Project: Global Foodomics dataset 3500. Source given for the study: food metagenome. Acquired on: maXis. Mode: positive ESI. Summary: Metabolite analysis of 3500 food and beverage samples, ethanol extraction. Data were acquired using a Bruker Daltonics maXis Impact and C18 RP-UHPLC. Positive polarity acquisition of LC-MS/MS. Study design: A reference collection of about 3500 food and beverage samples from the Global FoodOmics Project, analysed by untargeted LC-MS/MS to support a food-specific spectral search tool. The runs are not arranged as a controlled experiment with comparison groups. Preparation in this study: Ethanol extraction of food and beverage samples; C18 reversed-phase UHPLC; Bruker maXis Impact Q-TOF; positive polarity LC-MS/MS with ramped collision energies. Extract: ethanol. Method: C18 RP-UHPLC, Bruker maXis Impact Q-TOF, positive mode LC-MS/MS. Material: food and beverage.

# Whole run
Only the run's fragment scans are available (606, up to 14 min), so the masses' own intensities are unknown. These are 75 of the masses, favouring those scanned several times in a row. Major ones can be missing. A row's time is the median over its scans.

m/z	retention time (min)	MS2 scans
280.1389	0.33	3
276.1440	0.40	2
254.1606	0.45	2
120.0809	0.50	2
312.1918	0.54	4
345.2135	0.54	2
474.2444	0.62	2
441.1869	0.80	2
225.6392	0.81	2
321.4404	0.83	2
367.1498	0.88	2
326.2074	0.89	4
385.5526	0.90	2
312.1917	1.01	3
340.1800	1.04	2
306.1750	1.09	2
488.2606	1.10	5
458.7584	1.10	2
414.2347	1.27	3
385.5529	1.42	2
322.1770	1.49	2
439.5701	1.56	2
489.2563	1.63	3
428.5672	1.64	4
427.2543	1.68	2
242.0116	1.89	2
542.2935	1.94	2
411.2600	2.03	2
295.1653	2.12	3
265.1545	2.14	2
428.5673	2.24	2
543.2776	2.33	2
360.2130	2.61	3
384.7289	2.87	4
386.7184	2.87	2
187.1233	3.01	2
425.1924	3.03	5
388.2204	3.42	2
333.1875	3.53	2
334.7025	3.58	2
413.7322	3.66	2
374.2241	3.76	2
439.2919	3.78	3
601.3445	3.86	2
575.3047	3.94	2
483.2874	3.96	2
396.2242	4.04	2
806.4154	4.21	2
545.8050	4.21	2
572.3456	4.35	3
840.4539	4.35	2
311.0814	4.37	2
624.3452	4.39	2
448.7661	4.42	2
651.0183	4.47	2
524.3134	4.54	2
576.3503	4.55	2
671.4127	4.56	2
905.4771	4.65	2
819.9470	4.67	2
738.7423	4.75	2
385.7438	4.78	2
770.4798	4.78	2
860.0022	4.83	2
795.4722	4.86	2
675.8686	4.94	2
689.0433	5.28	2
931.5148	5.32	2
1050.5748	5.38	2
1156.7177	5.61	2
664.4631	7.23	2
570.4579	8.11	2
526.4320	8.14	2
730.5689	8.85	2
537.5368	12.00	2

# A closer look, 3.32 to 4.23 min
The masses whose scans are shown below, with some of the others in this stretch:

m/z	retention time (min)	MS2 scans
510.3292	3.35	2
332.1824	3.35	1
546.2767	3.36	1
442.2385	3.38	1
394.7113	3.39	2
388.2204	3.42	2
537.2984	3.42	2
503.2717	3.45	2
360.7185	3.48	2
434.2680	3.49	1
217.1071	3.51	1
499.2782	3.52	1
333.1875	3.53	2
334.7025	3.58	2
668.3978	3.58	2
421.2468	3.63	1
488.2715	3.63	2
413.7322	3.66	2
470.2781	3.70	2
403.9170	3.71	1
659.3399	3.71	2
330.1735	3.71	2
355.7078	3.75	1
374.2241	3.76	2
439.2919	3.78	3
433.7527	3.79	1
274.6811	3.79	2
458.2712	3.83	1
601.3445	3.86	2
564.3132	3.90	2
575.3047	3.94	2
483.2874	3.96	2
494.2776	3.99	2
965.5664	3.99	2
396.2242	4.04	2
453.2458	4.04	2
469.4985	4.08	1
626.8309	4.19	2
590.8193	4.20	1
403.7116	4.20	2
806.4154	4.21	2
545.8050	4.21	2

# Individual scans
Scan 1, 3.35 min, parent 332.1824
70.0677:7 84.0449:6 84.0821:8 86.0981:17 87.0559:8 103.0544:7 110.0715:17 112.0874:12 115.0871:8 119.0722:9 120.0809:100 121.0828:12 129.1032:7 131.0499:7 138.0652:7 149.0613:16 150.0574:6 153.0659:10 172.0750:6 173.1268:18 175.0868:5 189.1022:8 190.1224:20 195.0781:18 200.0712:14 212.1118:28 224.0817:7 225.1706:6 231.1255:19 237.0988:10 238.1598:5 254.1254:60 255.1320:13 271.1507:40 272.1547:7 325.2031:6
Small ions: 153.0659 C7H9N2O2+, 120.0809 C8H10N+, 115.0871 C5H11N2O+, 103.0544 C8H7+, 87.0559 C3H7N2O+, 84.0449 C4H6NO+. Possible markers: 120.0809 (phenylalanine immonium). No confident formula. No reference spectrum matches.

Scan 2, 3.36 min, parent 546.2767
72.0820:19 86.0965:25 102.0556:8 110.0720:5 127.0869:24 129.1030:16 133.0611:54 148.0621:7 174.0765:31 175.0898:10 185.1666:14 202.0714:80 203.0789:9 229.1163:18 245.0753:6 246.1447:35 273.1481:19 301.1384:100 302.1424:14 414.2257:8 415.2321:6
Best ion formula, uncertain: C23H40N5O10+. This spectrum alone may not be enough to confirm it. (p = 0.60).
Peaks:
- 86.0965: C5H12N+
- 102.0556: C4H8NO2+
- 110.0720: C5H8N3+
- 127.0869: C6H11N2O+
- 129.1030: C6H13N2O+
- 133.0611: C4H9N2O3+
- 148.0621: C6H6N5+
- 229.1163: C8H15N5O3+•
- 246.1447: C10H20N3O4+
- 273.1481: C17H21O3+

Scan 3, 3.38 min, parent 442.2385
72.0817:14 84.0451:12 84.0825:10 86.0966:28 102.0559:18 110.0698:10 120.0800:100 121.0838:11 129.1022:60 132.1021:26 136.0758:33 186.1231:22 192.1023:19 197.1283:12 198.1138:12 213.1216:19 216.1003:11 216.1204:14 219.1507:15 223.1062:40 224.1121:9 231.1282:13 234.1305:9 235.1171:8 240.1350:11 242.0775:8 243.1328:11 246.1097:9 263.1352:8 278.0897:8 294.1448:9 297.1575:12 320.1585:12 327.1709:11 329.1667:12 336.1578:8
Small ions: 136.0758 C8H10NO+, 132.1021 C6H14NO2+, 129.1022 C6H13N2O+, 86.0966 C5H12N+, 84.0451 C4H6NO+. Possible markers: 136.0758 (tyrosine immonium), 86.0966 (leucine or isoleucine immonium). No confident formula. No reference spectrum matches.

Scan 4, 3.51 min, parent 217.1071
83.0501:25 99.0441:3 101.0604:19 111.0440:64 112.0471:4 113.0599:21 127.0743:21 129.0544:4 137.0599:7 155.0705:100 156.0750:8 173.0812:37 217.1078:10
[M+H]+ of C10H16O5; best candidate, uncertain: Lactone G (AA-DEG), O=C1CCCCC(=O)OCCOCCO1. (p = 0.61).
Peaks:
- 83.0501: C5H7O+ loss of C5H10O4
- 101.0604: C5H9O2+ loss of C5H8O3
- 111.0440: C6H7O2+ loss of C4H10O3
- 113.0599: C6H9O2+ loss of C4H8O3
- 137.0599: C8H9O2+
- 155.0705: C8H11O3+ loss of C2H6O2
- 173.0812: C8H13O4+ loss of C2H4O
- 217.1078: precursor
Candidates for C10H16O5 [M+H]+, with the chance of each:
- Lactone G (AA-DEG), O=C1CCCCC(=O)OCCOCCO1: 0.61
- not listed: 0.39

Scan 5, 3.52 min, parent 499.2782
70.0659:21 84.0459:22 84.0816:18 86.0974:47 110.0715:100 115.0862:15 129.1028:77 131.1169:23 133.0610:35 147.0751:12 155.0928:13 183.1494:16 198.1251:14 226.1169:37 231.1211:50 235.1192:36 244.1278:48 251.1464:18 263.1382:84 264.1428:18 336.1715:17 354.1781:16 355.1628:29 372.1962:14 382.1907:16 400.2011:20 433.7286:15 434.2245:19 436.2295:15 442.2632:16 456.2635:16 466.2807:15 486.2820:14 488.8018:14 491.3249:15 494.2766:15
Small ions: 155.0928 C6H11N4O+, 129.1028 C6H13N2O+, 115.0862 C5H11N2O+, 110.0715 C5H8N3+. Possible markers: 110.0715 (histidine immonium). No confident formula. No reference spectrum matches.

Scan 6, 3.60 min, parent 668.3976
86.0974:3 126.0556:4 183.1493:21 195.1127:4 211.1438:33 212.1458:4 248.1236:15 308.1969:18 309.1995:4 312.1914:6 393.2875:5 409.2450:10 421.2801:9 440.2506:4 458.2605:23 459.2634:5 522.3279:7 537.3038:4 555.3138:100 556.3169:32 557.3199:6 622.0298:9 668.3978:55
Tentatively CCC(C)C(N)C(=O)N1CCCC1C(=O)N1CCCC1C(=O)NC(CC(C)C)C(=O)NC(C(=O)NC(CCC(N)=O)C(=O)O)C(C)O or a related isomer (C31H53N7O9, [M+H]+). (p = 0.52). Class: Polypeptides.
Peaks:
- 126.0556: C6H8NO2+
- 183.1493: C10H19N2O+
- 211.1438: C11H19N2O2+
- 248.1236: C9H18N3O5+
- 308.1969: C16H26N3O3+
- 312.1914: C15H26N3O4+
- 440.2506: C20H34N5O6+
- 458.2605: C20H36N5O7+
- 522.3279: C26H44N5O6+ loss of C5H10N2O3
- 555.3138: C25H43N6O8+ loss of C6H11NO
- 668.3978: precursor
Candidates for C31H53N7O9 [M+H]+, with the chance of each:
- CCC(C)C(N)C(=O)N1CCCC1C(=O)N1CCCC1C(=O)NC(CC(C)C)C(=O)NC(C(=O)NC(CCC(N)=O)C(=O)O)C(C)O: 0.24
- not listed: 0.76

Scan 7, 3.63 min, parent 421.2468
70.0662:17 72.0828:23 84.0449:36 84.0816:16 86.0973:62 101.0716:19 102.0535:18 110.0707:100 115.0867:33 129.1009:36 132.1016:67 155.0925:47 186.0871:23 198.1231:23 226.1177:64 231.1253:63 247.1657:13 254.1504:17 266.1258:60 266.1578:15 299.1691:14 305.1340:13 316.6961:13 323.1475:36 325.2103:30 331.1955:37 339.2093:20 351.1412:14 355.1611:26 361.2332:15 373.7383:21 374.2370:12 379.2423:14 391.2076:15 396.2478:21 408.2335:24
Small ions: 155.0925 C6H11N4O+, 115.0867 C5H11N2O+, 110.0707 C5H8N3+, 101.0716 C4H9N2O+, 84.0449 C4H6NO+. Possible markers: 110.0707 (histidine immonium), 84.0449 (glutamate or glutamine fragment). No confident formula. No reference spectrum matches.

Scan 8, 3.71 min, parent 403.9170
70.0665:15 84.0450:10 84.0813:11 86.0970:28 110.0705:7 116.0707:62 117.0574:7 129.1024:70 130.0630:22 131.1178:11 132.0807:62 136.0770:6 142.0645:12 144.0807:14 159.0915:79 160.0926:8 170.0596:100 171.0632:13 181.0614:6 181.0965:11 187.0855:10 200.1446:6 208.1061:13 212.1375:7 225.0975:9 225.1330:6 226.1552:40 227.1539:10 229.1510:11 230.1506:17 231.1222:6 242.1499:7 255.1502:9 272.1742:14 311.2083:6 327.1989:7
Small ions: 159.0915 C10H11N2+, 144.0807 C10H10N+, 142.0645 C10H8N+, 132.0807 C9H10N+, 131.1178 C6H15N2O+, 129.1024 C6H13N2O+, 116.0707 C5H10NO2+, 86.0970 C5H12N+, 84.0813 C5H10N+, 84.0450 C4H6NO+. Possible markers: 159.0915 (tryptophan immonium), 86.0970 (leucine or isoleucine immonium). No confident formula. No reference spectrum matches.

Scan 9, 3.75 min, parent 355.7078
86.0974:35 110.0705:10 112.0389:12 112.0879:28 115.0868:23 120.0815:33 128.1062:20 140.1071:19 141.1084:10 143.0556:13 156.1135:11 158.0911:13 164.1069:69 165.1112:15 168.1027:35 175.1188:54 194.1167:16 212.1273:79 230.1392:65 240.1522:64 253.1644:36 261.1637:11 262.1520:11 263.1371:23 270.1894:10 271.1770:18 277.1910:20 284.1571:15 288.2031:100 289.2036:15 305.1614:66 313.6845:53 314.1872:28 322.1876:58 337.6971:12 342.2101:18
Precursor loses H2O to 337.6971. Small ions: 140.1071 C8H14NO+, 120.0815 C8H10N+, 115.0868 C5H11N2O+, 112.0389 C5H6NO2+. Possible markers: 120.0815 (phenylalanine immonium). No confident formula. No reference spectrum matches.

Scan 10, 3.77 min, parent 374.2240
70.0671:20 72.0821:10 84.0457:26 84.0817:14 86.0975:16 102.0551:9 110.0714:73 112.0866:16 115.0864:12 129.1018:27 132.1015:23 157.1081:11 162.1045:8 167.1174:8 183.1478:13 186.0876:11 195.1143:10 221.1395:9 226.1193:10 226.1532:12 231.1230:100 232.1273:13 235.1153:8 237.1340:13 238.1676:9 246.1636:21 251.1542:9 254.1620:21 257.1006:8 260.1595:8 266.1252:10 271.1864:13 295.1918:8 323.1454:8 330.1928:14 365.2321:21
Small ions: 157.1081 C6H13N4O+, 115.0864 C5H11N2O+, 112.0866 C5H10N3+, 110.0714 C5H8N3+, 102.0551 C4H8NO2+. Possible markers: 110.0714 (histidine immonium). No confident formula. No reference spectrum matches.

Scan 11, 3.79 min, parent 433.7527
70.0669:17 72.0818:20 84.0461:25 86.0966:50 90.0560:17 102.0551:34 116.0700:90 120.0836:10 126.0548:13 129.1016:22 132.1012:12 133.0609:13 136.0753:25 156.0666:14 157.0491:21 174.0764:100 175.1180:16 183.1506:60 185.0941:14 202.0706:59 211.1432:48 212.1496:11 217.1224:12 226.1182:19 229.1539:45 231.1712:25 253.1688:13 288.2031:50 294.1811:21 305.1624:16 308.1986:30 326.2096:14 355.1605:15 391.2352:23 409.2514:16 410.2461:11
Small ions: 126.0548 C6H8NO2+, 116.0700 C5H10NO2+, 102.0551 C4H8NO2+, 86.0966 C5H12N+. Possible markers: 86.0966 (leucine or isoleucine immonium). No confident formula. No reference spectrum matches.

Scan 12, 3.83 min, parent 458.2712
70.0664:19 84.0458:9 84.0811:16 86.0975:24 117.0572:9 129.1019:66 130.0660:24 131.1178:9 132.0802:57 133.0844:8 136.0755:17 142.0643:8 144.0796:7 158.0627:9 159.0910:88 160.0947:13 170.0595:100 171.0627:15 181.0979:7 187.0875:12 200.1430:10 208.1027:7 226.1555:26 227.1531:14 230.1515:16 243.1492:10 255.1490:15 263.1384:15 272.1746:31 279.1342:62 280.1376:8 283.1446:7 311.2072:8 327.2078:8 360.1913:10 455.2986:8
Small ions: 159.0910 C10H11N2+, 136.0755 C8H10NO+, 132.0802 C9H10N+, 131.1178 C6H15N2O+, 84.0811 C5H10N+. Possible markers: 159.0910 (tryptophan immonium), 136.0755 (tyrosine immonium), 84.0811 (lysine or pipecolate immonium). No confident formula. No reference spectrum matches.

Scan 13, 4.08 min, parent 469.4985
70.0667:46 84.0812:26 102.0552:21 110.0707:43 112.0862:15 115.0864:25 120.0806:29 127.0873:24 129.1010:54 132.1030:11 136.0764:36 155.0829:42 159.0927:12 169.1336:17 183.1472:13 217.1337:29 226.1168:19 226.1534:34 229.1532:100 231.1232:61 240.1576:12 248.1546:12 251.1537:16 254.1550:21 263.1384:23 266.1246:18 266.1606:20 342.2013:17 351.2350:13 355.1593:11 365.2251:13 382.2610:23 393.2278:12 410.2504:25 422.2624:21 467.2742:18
Small ions: 169.1336 C9H17N2O+, 136.0764 C8H10NO+, 127.0873 C6H11N2O+, 120.0806 C8H10N+, 115.0864 C5H11N2O+, 112.0862 C5H10N3+, 110.0707 C5H8N3+, 102.0552 C4H8NO2+, 84.0812 C5H10N+. Possible markers: 136.0764 (tyrosine immonium), 120.0806 (phenylalanine immonium), 110.0707 (histidine immonium). No confident formula. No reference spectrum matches.

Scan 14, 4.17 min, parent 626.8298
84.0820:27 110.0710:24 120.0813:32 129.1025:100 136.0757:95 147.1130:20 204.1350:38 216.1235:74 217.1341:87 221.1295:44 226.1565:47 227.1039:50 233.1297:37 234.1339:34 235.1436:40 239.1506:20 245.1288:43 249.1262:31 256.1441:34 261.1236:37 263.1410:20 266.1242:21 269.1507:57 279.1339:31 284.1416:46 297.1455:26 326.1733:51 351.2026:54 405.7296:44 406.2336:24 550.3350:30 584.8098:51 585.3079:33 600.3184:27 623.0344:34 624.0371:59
Small ions: 147.1130 C6H15N2O2+, 136.0757 C8H10NO+, 129.1025 C6H13N2O+, 120.0813 C8H10N+, 110.0710 C5H8N3+. Possible markers: 136.0757 (tyrosine immonium), 120.0813 (phenylalanine immonium), 110.0710 (histidine immonium). No confident formula. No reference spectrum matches.

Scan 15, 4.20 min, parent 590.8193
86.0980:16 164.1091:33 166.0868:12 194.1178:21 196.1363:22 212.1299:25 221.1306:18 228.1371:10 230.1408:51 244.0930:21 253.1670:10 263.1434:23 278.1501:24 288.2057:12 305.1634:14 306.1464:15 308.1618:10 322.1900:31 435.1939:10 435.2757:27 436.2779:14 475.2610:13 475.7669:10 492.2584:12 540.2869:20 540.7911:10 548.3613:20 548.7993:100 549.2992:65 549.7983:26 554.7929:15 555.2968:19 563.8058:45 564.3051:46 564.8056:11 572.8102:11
Precursor loses H2O to 572.8102. Small ions: 166.0868 C9H12NO2+. No confident formula. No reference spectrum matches.

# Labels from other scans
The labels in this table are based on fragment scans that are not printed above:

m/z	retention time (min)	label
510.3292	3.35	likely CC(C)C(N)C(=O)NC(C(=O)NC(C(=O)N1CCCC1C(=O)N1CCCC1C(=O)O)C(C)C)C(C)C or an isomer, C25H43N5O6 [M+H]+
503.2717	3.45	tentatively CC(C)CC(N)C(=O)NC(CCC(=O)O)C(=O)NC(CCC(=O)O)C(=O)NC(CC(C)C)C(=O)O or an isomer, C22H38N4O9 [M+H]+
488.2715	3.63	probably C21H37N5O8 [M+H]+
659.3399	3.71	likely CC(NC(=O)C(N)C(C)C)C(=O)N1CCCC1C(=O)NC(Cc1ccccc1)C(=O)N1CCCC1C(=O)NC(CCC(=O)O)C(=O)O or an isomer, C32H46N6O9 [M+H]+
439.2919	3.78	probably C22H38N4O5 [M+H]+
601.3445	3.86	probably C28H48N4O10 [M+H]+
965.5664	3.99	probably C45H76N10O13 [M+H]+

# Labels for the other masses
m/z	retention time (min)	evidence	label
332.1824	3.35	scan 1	unknown
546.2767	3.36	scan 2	tentatively C23H40N5O10+
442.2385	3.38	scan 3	unknown
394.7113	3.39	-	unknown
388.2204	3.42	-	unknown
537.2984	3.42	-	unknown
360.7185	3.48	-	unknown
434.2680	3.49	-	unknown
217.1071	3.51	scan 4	tentatively Lactone G (AA-DEG), C10H16O5 [M+H]+, usually a lab contaminant
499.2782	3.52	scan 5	unknown
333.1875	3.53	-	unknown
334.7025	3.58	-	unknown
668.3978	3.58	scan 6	tentatively CCC(C)C(N)C(=O)N1CCCC1C(=O)N1CCCC1C(=O)NC(CC(C)C)C(=O)NC(C(=O)NC(CCC(N)=O)C(=O)O)C(C)O or an isomer, C31H53N7O9 [M+H]+
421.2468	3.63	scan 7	unknown
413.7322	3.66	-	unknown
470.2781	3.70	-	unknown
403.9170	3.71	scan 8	unknown
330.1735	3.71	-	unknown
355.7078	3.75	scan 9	unknown
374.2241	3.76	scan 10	unknown
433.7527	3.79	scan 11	unknown
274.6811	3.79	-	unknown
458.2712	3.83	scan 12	unknown
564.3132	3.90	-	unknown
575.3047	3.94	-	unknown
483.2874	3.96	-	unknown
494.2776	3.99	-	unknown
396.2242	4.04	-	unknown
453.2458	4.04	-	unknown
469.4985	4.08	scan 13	unknown
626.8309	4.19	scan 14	unknown
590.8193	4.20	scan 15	unknown
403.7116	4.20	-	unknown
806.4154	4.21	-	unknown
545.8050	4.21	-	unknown